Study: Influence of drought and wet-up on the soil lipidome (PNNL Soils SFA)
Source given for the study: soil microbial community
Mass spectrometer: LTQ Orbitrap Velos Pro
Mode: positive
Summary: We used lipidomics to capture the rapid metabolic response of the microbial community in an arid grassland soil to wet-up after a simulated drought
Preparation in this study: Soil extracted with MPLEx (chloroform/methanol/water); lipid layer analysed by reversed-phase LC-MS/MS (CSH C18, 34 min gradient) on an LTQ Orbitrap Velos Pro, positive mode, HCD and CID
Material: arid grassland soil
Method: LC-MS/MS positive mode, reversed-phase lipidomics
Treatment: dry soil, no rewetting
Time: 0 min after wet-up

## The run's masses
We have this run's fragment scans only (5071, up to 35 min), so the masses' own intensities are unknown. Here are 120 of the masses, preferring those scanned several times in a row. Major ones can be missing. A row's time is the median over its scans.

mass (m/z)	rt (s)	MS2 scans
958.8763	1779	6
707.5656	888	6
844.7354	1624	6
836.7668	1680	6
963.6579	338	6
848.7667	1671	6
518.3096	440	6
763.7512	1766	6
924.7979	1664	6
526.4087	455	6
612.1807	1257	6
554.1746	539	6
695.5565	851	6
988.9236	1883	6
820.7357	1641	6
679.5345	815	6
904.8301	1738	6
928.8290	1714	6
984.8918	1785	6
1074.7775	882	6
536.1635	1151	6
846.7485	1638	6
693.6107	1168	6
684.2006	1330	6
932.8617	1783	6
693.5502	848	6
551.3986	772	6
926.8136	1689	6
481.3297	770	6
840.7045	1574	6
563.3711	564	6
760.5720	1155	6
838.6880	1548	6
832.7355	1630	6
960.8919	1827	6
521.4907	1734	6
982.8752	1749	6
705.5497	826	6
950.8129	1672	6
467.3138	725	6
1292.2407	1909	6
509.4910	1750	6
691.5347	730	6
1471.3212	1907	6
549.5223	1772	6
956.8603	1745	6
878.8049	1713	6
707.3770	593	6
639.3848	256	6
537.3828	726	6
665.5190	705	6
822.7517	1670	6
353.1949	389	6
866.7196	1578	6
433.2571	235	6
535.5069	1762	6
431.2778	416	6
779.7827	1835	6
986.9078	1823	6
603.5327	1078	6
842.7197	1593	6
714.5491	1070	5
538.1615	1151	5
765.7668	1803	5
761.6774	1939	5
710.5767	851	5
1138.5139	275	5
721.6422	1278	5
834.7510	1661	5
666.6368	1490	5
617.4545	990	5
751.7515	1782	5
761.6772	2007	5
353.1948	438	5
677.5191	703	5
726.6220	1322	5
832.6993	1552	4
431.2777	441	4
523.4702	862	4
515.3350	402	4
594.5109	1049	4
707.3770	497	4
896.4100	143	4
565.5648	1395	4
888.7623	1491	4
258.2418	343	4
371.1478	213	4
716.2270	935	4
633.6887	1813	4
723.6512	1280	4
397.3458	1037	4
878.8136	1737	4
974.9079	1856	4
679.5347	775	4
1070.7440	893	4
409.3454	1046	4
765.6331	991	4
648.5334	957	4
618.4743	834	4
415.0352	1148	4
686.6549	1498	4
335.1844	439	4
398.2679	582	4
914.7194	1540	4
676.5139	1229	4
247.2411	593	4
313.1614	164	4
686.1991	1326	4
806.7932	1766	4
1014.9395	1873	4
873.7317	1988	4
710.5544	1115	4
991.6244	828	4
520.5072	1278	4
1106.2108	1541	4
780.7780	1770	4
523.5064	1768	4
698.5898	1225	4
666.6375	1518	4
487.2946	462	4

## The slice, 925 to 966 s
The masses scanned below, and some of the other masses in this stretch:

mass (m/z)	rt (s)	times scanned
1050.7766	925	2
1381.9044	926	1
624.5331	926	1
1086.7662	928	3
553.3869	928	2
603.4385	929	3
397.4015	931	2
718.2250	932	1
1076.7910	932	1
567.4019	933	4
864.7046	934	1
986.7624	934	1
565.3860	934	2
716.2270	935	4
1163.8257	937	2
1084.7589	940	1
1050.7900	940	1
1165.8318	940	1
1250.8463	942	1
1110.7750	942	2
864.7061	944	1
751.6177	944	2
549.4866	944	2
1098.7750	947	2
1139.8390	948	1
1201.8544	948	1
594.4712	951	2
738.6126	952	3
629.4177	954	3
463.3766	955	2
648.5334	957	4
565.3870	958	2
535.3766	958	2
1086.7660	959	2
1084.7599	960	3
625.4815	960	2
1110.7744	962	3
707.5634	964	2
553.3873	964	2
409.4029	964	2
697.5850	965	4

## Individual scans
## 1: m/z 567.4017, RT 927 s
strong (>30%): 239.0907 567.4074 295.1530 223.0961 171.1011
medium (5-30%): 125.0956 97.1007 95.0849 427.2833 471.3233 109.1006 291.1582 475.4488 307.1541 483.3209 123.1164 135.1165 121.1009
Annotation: Formula candidates: C36H55O5+, score 0.74. If C36H55O5+: assigned product ions: 471.3233 C33H43O2+, 427.2833 C27H39O4+, 307.1541 C17H23O5+, 295.1530 C16H23O5+, 291.1582 C17H23O4+, 239.0907 C12H15O5+, 223.0961 C12H15O4+, 171.1011 C9H15O3+, 135.1165 C10H15+, 125.0956 C8H13O+, 123.1164 C9H15+, 121.1009 C9H13+, 109.1006 C8H13+, 97.1007 C7H13+, 95.0849 C7H11+.

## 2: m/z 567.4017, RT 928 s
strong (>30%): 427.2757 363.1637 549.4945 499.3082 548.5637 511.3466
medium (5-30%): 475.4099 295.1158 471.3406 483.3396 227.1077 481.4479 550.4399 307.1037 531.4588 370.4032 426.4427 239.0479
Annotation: Composition C36H55O5+; not identified further. This scan alone may not settle the call. Some main peaks are unassigned, so the spectrum may be mixed.

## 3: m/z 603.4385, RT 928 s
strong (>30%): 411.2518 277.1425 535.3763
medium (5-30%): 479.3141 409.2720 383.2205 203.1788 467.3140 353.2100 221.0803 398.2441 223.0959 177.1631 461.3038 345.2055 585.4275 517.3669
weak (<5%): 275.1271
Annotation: Best ion formula, uncertain: C40H59O4+. Estimated probability 0.51.
Peaks:
177.1631 C13H21+
203.1788 C15H23+
221.0803 C12H13O4+
223.0959 C12H15O4+
275.1271 C16H19O4+
277.1425 C16H21O4+
345.2055 C21H29O4+
353.2100 C23H29O3+
383.2205 C24H31O4+
409.2720 C27H37O3+
411.2518 C26H35O4+
461.3038 C31H41O3+
467.3140 C30H43O4+
479.3141 C31H43O4+
517.3669 C35H49O3+ (loss of C5H10O)
535.3763 C35H51O4+ (loss of C5H8)
585.4275 C40H57O3+ (loss of H2O)

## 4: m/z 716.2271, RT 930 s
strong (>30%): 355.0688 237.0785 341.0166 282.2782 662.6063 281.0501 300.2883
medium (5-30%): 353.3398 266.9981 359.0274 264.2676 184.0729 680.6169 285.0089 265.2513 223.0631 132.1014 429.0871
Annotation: Low-mass fragments fit 132.1014 C6H14NO2+.

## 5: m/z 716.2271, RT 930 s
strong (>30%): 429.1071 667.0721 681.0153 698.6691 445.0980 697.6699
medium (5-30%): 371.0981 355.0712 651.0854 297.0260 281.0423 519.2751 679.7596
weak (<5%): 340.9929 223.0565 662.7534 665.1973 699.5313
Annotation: Reads as siloxane background ion. This scan alone may not settle the call. Estimated probability 0.93.

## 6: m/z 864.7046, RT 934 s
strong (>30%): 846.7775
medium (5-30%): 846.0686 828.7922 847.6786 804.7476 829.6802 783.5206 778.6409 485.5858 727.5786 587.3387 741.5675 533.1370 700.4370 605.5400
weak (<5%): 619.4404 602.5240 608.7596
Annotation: Best ion formula, uncertain: C55H94NO6+. Some main peaks are unassigned, so the spectrum may be mixed.

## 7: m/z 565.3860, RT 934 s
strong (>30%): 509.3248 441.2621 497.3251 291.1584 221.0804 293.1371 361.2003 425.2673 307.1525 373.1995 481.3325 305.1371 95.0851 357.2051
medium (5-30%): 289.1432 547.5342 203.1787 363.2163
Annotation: Likely formula C36H52O5 ([M+H]+, ion C36H53O5+). Estimated probability 0.87. Class: Prenol lipids.
Peaks:
95.0851 C7H11+
203.1787 C15H23+
221.0804 C12H13O4+
289.1432 C17H21O4+
291.1584 C17H23O4+
293.1371 C16H21O5+
305.1371 C17H21O5+
307.1525 C17H23O5+
357.2051 C22H29O4+
361.2003 C21H29O5+
363.2163 C21H31O5+
373.1995 C22H29O5+
425.2673 C27H37O4+
441.2621 C27H37O5+
497.3251 C31H45O5+ (loss of C5H8)
509.3248 C32H45O5+ (loss of C4H8)
Ranked candidates for C36H52O5 [M+H]+:
CCC(C)C(=O)C12C(=O)C3=C(OC(C)(C)C4OC34)C(CC=C(C)C)(CC(CC=C(C)C)C1(C)CCC=C(C)C)C2=O (in silico) 0.11
C=C(C)C=CCC1(C)C(CC=C(C)C)CC2(CC=C(C)C)C(=O)C3=C(OC(C(C)(C)O)C3)C1(C(=O)C(C)CC)C2=O (in silico) 0.03
none of these 0.86

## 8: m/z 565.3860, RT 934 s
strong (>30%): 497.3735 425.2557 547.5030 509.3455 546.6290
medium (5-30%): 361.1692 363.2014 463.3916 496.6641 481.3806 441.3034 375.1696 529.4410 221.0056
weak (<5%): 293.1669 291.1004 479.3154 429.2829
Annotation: Best ion formula, uncertain: C36H53O5+. This scan alone may not settle the call.

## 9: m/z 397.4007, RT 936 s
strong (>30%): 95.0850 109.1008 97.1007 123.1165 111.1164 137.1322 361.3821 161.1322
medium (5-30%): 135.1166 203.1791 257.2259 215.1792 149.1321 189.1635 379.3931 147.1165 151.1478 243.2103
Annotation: Likely formula C26H52O2 ([M+H]+, ion C26H53O2+). Estimated probability 0.78. Class: Fatty Acyls.
Peaks:
95.0850 C7H11+
97.1007 C7H13+
109.1008 C8H13+
111.1164 C8H15+
123.1165 C9H15+
135.1166 C10H15+
137.1322 C10H17+
149.1321 C11H17+
151.1478 C11H19+
361.3821 C26H49+ (loss of 2 H2O)
379.3931 C26H51O+ (loss of H2O)

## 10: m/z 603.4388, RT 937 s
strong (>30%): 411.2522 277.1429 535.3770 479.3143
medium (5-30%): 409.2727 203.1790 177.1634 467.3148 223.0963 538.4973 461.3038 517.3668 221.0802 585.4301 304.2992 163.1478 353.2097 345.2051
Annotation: Best ion formula, uncertain: C40H59O4+. Estimated probability 0.51.
Peaks:
163.1478 C12H19+
177.1634 C13H21+
203.1790 C15H23+
221.0802 C12H13O4+
223.0963 C12H15O4+
277.1429 C16H21O4+
345.2051 C21H29O4+
353.2097 C23H29O3+
409.2727 C27H37O3+
411.2522 C26H35O4+
461.3038 C31H41O3+
467.3148 C30H43O4+
479.3143 C31H43O4+
517.3668 C35H49O3+ (loss of C5H10O)
535.3770 C35H51O4+ (loss of C5H8)
585.4301 C40H57O3+ (loss of H2O)

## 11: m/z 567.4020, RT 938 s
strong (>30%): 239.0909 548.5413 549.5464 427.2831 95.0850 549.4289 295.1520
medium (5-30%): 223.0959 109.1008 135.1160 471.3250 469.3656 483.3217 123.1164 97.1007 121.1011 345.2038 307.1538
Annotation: Likely formula C36H54O5 ([M+H]+, ion C36H55O5+). Estimated probability 0.74. Class: Prenol lipids.
Peaks:
95.0850 C7H11+
97.1007 C7H13+
109.1008 C8H13+
121.1011 C9H13+
123.1164 C9H15+
135.1160 C10H15+
223.0959 C12H15O4+
239.0909 C12H15O5+
295.1520 C16H23O5+
307.1538 C17H23O5+
345.2038 C21H29O4+
427.2831 C27H39O4+
469.3656 C31H49O3+ (loss of C5H6O2)
471.3250 C33H43O2+

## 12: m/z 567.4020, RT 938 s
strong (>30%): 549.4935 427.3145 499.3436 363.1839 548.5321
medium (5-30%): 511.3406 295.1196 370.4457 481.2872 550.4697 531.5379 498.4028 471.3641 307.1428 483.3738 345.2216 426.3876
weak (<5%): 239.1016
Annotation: Composition C36H55O5+; not identified further. This scan alone may not settle the call. Some main peaks are unassigned, so the spectrum may be mixed.

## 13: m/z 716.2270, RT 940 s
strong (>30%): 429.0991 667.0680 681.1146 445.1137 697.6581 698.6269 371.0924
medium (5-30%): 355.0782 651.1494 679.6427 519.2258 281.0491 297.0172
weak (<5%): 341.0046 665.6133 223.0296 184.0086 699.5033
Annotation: Reads as siloxane background ion. This scan alone may not settle the call. Estimated probability 0.93.

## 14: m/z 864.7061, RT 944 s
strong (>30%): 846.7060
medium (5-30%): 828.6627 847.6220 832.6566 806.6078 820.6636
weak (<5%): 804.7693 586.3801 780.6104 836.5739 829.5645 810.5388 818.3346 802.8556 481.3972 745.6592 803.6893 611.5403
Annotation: Best ion formula, uncertain: C55H94NO6+.

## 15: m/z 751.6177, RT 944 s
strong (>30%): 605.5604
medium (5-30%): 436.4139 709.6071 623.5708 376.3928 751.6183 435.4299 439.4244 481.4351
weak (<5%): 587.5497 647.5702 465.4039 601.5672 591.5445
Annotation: Neutral losses: C2H2O to 709.6071, C6H10O4 to 605.5604. Formula candidates: C44H83N2O7+, score 0.24.

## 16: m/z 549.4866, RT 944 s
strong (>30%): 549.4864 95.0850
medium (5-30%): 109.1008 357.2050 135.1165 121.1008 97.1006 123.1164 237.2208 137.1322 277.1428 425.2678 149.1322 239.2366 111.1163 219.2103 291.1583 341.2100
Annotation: Likely formula C35H66O5 ([M+H-H2O]+, ion C35H65O4+). This scan alone may not settle the call. Estimated probability 0.79.
Peaks:
95.0850 C7H11+
97.1006 C7H13+
109.1008 C8H13+
111.1163 C8H15+
121.1008 C9H13+
123.1164 C9H15+
135.1165 C10H15+
137.1322 C10H17+
149.1322 C11H17+
219.2103 C16H27+
237.2208 C16H29O+
239.2366 C16H31O+
549.4864 C35H65O4+ (precursor)

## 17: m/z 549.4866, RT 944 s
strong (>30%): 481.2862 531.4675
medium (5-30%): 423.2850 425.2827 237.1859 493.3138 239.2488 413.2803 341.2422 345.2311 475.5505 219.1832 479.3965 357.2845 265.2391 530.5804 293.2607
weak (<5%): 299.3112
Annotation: Best ion formula, uncertain: C35H65O4+. This scan alone may not settle the call. Some main peaks are unassigned, so the spectrum may be mixed.

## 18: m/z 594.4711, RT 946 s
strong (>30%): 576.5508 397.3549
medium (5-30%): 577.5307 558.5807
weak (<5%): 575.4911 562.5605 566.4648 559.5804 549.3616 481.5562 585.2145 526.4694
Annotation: Best ion formula, uncertain: C35H64NO6+. This scan alone may not settle the call.

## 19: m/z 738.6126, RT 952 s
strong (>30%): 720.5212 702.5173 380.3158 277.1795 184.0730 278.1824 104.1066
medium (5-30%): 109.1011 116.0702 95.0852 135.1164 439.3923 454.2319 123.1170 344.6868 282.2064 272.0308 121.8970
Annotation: Low-mass fragments fit 135.1164 C10H15+, 123.1170 C9H15+, 116.0702 C5H10NO2+, 109.1011 C8H13+, 104.1066 C5H14NO+, 95.0852 C7H11+.

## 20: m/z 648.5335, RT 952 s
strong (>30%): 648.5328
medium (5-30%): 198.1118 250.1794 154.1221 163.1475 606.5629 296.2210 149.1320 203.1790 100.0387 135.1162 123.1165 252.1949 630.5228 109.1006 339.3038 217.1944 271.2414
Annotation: Neutral losses: H2O to 630.5228. Formula candidates: C43H70NO3+, score 0.80. If C43H70NO3+: assigned product ions: 630.5228 C43H68NO2+, 339.3038 C25H39+, 296.2210 C17H30NO3+, 271.2414 C20H31+, 252.1949 C15H26NO2+, 250.1794 C15H24NO2+, 217.1944 C16H25+, 203.1790 C15H23+, 198.1118 C10H16NO3+, 163.1475 C12H19+, 154.1221 C9H16NO+, 149.1320 C11H17+, 135.1162 C10H15+, 123.1165 C9H15+, 109.1006 C8H13+, 100.0387 C4H6NO2+.

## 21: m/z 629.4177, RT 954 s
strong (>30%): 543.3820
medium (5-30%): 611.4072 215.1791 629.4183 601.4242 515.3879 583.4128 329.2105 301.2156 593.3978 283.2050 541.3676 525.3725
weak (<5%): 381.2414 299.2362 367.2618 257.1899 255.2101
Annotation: Composition C41H57O5+; not identified further. Estimated probability 0.92.
Peaks:
215.1791 C16H23+
283.2050 C20H27O+
301.2156 C20H29O2+
329.2105 C21H29O3+
381.2414 C25H33O3+
515.3879 C36H51O2+
525.3725 C37H49O2+
541.3676 C37H49O3+ (loss of C4H8O2)
543.3820 C37H51O3+ (loss of C4H6O2)
583.4128 C40H55O3+ (loss of CH2O2)
593.3978 C41H53O3+ (loss of 2 H2O)
601.4242 C40H57O4+ (loss of CO)
611.4072 C41H55O4+ (loss of H2O)
629.4183 C41H57O5+ (precursor)

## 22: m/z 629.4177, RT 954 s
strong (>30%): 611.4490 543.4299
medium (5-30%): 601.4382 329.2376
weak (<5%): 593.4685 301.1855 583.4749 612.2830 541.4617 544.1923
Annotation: Composition C41H57O5+; not identified further. This scan alone may not settle the call. Some main peaks are unassigned, so the spectrum may be mixed.

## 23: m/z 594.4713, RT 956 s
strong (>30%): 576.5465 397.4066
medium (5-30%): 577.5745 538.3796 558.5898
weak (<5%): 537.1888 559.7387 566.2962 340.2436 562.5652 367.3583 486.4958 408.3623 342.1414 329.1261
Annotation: Best ion formula, uncertain: C35H64NO6+. This scan alone may not settle the call.

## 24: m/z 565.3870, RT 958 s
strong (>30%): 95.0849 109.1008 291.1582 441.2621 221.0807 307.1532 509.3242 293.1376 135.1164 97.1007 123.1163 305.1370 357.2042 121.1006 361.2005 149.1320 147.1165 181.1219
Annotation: Likely formula C36H52O5 ([M+H]+, ion C36H53O5+). Estimated probability 0.87. Class: Prenol lipids.
Peaks:
95.0849 C7H11+
97.1007 C7H13+
109.1008 C8H13+
121.1006 C9H13+
123.1163 C9H15+
135.1164 C10H15+
147.1165 C11H15+
149.1320 C11H17+
181.1219 C11H17O2+
221.0807 C12H13O4+
291.1582 C17H23O4+
293.1376 C16H21O5+
305.1370 C17H21O5+
307.1532 C17H23O5+
357.2042 C22H29O4+
361.2005 C21H29O5+
441.2621 C27H37O5+
509.3242 C32H45O5+ (loss of C4H8)
Ranked candidates for C36H52O5 [M+H]+:
CCC(C)C(=O)C12C(=O)C3=C(OC(C)(C)C4OC34)C(CC=C(C)C)(CC(CC=C(C)C)C1(C)CCC=C(C)C)C2=O (in silico) 0.11
C=C(C)C=CCC1(C)C(CC=C(C)C)CC2(CC=C(C)C)C(=O)C3=C(OC(C(C)(C)O)C3)C1(C(=O)C(C)CC)C2=O (in silico) 0.03
none of these 0.86

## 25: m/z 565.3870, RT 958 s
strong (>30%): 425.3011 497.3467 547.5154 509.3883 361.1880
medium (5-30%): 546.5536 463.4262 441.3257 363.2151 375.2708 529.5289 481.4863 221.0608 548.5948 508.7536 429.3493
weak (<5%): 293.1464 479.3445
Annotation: Best ion formula, uncertain: C36H53O5+. This scan alone may not settle the call. Some main peaks are unassigned, so the spectrum may be mixed.

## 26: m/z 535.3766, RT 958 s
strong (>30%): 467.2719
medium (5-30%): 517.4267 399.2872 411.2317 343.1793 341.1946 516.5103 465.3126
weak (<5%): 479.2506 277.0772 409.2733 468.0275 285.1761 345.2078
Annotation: Best ion formula, uncertain: C35H51O4+. This scan alone may not settle the call. Some main peaks are unassigned, so the spectrum may be mixed.

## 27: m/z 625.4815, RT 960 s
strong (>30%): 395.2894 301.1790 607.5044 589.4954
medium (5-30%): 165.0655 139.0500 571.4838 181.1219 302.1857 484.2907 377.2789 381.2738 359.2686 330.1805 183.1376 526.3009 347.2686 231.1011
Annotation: Low-mass fragments fit 139.0500 C6H7N2O2+.

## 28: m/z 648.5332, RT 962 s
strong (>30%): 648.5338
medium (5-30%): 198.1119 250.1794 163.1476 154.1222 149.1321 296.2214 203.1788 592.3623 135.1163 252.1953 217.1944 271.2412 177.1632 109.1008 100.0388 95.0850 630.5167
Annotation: Low-mass fragments fit 163.1476 C12H19+, 154.1222 C9H16NO+, 149.1321 C11H17+, 135.1163 C10H15+, 109.1008 C8H13+, 100.0388 C4H6NO2+, 95.0850 C7H11+. Formula candidates: C43H70NO3+, score 0.46.

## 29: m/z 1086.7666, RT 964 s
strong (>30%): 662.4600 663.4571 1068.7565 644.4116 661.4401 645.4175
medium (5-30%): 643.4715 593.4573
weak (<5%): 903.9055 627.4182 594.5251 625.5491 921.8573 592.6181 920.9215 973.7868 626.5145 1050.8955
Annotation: Best ion formula, uncertain: C70H104NO8+. This ion alone may not settle the call. Estimated probability 0.68.
Peaks:
627.4182 C45H55O2+
643.4715 C43H63O4+
644.4116 C37H58NO8+
645.4175 C44H55NO3+•
662.4600 C38H64NO8+
1068.7565 C70H102NO7+ (loss of H2O)

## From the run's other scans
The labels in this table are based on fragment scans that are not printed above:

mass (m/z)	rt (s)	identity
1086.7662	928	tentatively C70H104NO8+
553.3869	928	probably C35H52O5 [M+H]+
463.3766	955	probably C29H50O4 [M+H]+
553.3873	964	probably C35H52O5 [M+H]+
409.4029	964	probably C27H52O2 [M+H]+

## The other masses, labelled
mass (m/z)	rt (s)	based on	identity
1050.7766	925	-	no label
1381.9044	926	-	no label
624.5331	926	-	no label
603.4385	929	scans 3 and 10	tentatively C40H59O4+
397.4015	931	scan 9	probably C26H52O2 [M+H]+
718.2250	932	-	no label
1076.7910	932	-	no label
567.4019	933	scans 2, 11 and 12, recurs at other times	probably C36H54O5 [M+H]+ (perhaps background, or a peak's tail)
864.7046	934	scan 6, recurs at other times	tentatively C55H94NO6+ (the spectrum may be mixed) (perhaps background, or a peak's tail)
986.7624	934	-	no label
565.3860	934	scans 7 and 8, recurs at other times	probably C36H52O5 [M+H]+ (perhaps background, or a peak's tail)
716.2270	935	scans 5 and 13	probably a siloxane background ion
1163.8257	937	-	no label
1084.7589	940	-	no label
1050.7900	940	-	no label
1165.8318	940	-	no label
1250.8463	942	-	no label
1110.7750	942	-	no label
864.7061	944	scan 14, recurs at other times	tentatively C55H94NO6+ (perhaps background, or a peak's tail)
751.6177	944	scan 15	no label
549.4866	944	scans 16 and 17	probably C35H66O5 [M+H-H2O]+
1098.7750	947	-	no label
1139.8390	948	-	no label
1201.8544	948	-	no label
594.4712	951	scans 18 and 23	tentatively C35H64NO6+
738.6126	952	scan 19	no label
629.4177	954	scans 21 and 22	C41H57O5+
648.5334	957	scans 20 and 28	no label
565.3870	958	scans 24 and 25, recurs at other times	probably C36H52O5 [M+H]+ (perhaps background, or a peak's tail)
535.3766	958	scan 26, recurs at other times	tentatively C35H51O4+ (the spectrum may be mixed) (perhaps background, or a peak's tail)
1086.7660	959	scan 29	tentatively C70H104NO8+
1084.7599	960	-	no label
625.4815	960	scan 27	no label
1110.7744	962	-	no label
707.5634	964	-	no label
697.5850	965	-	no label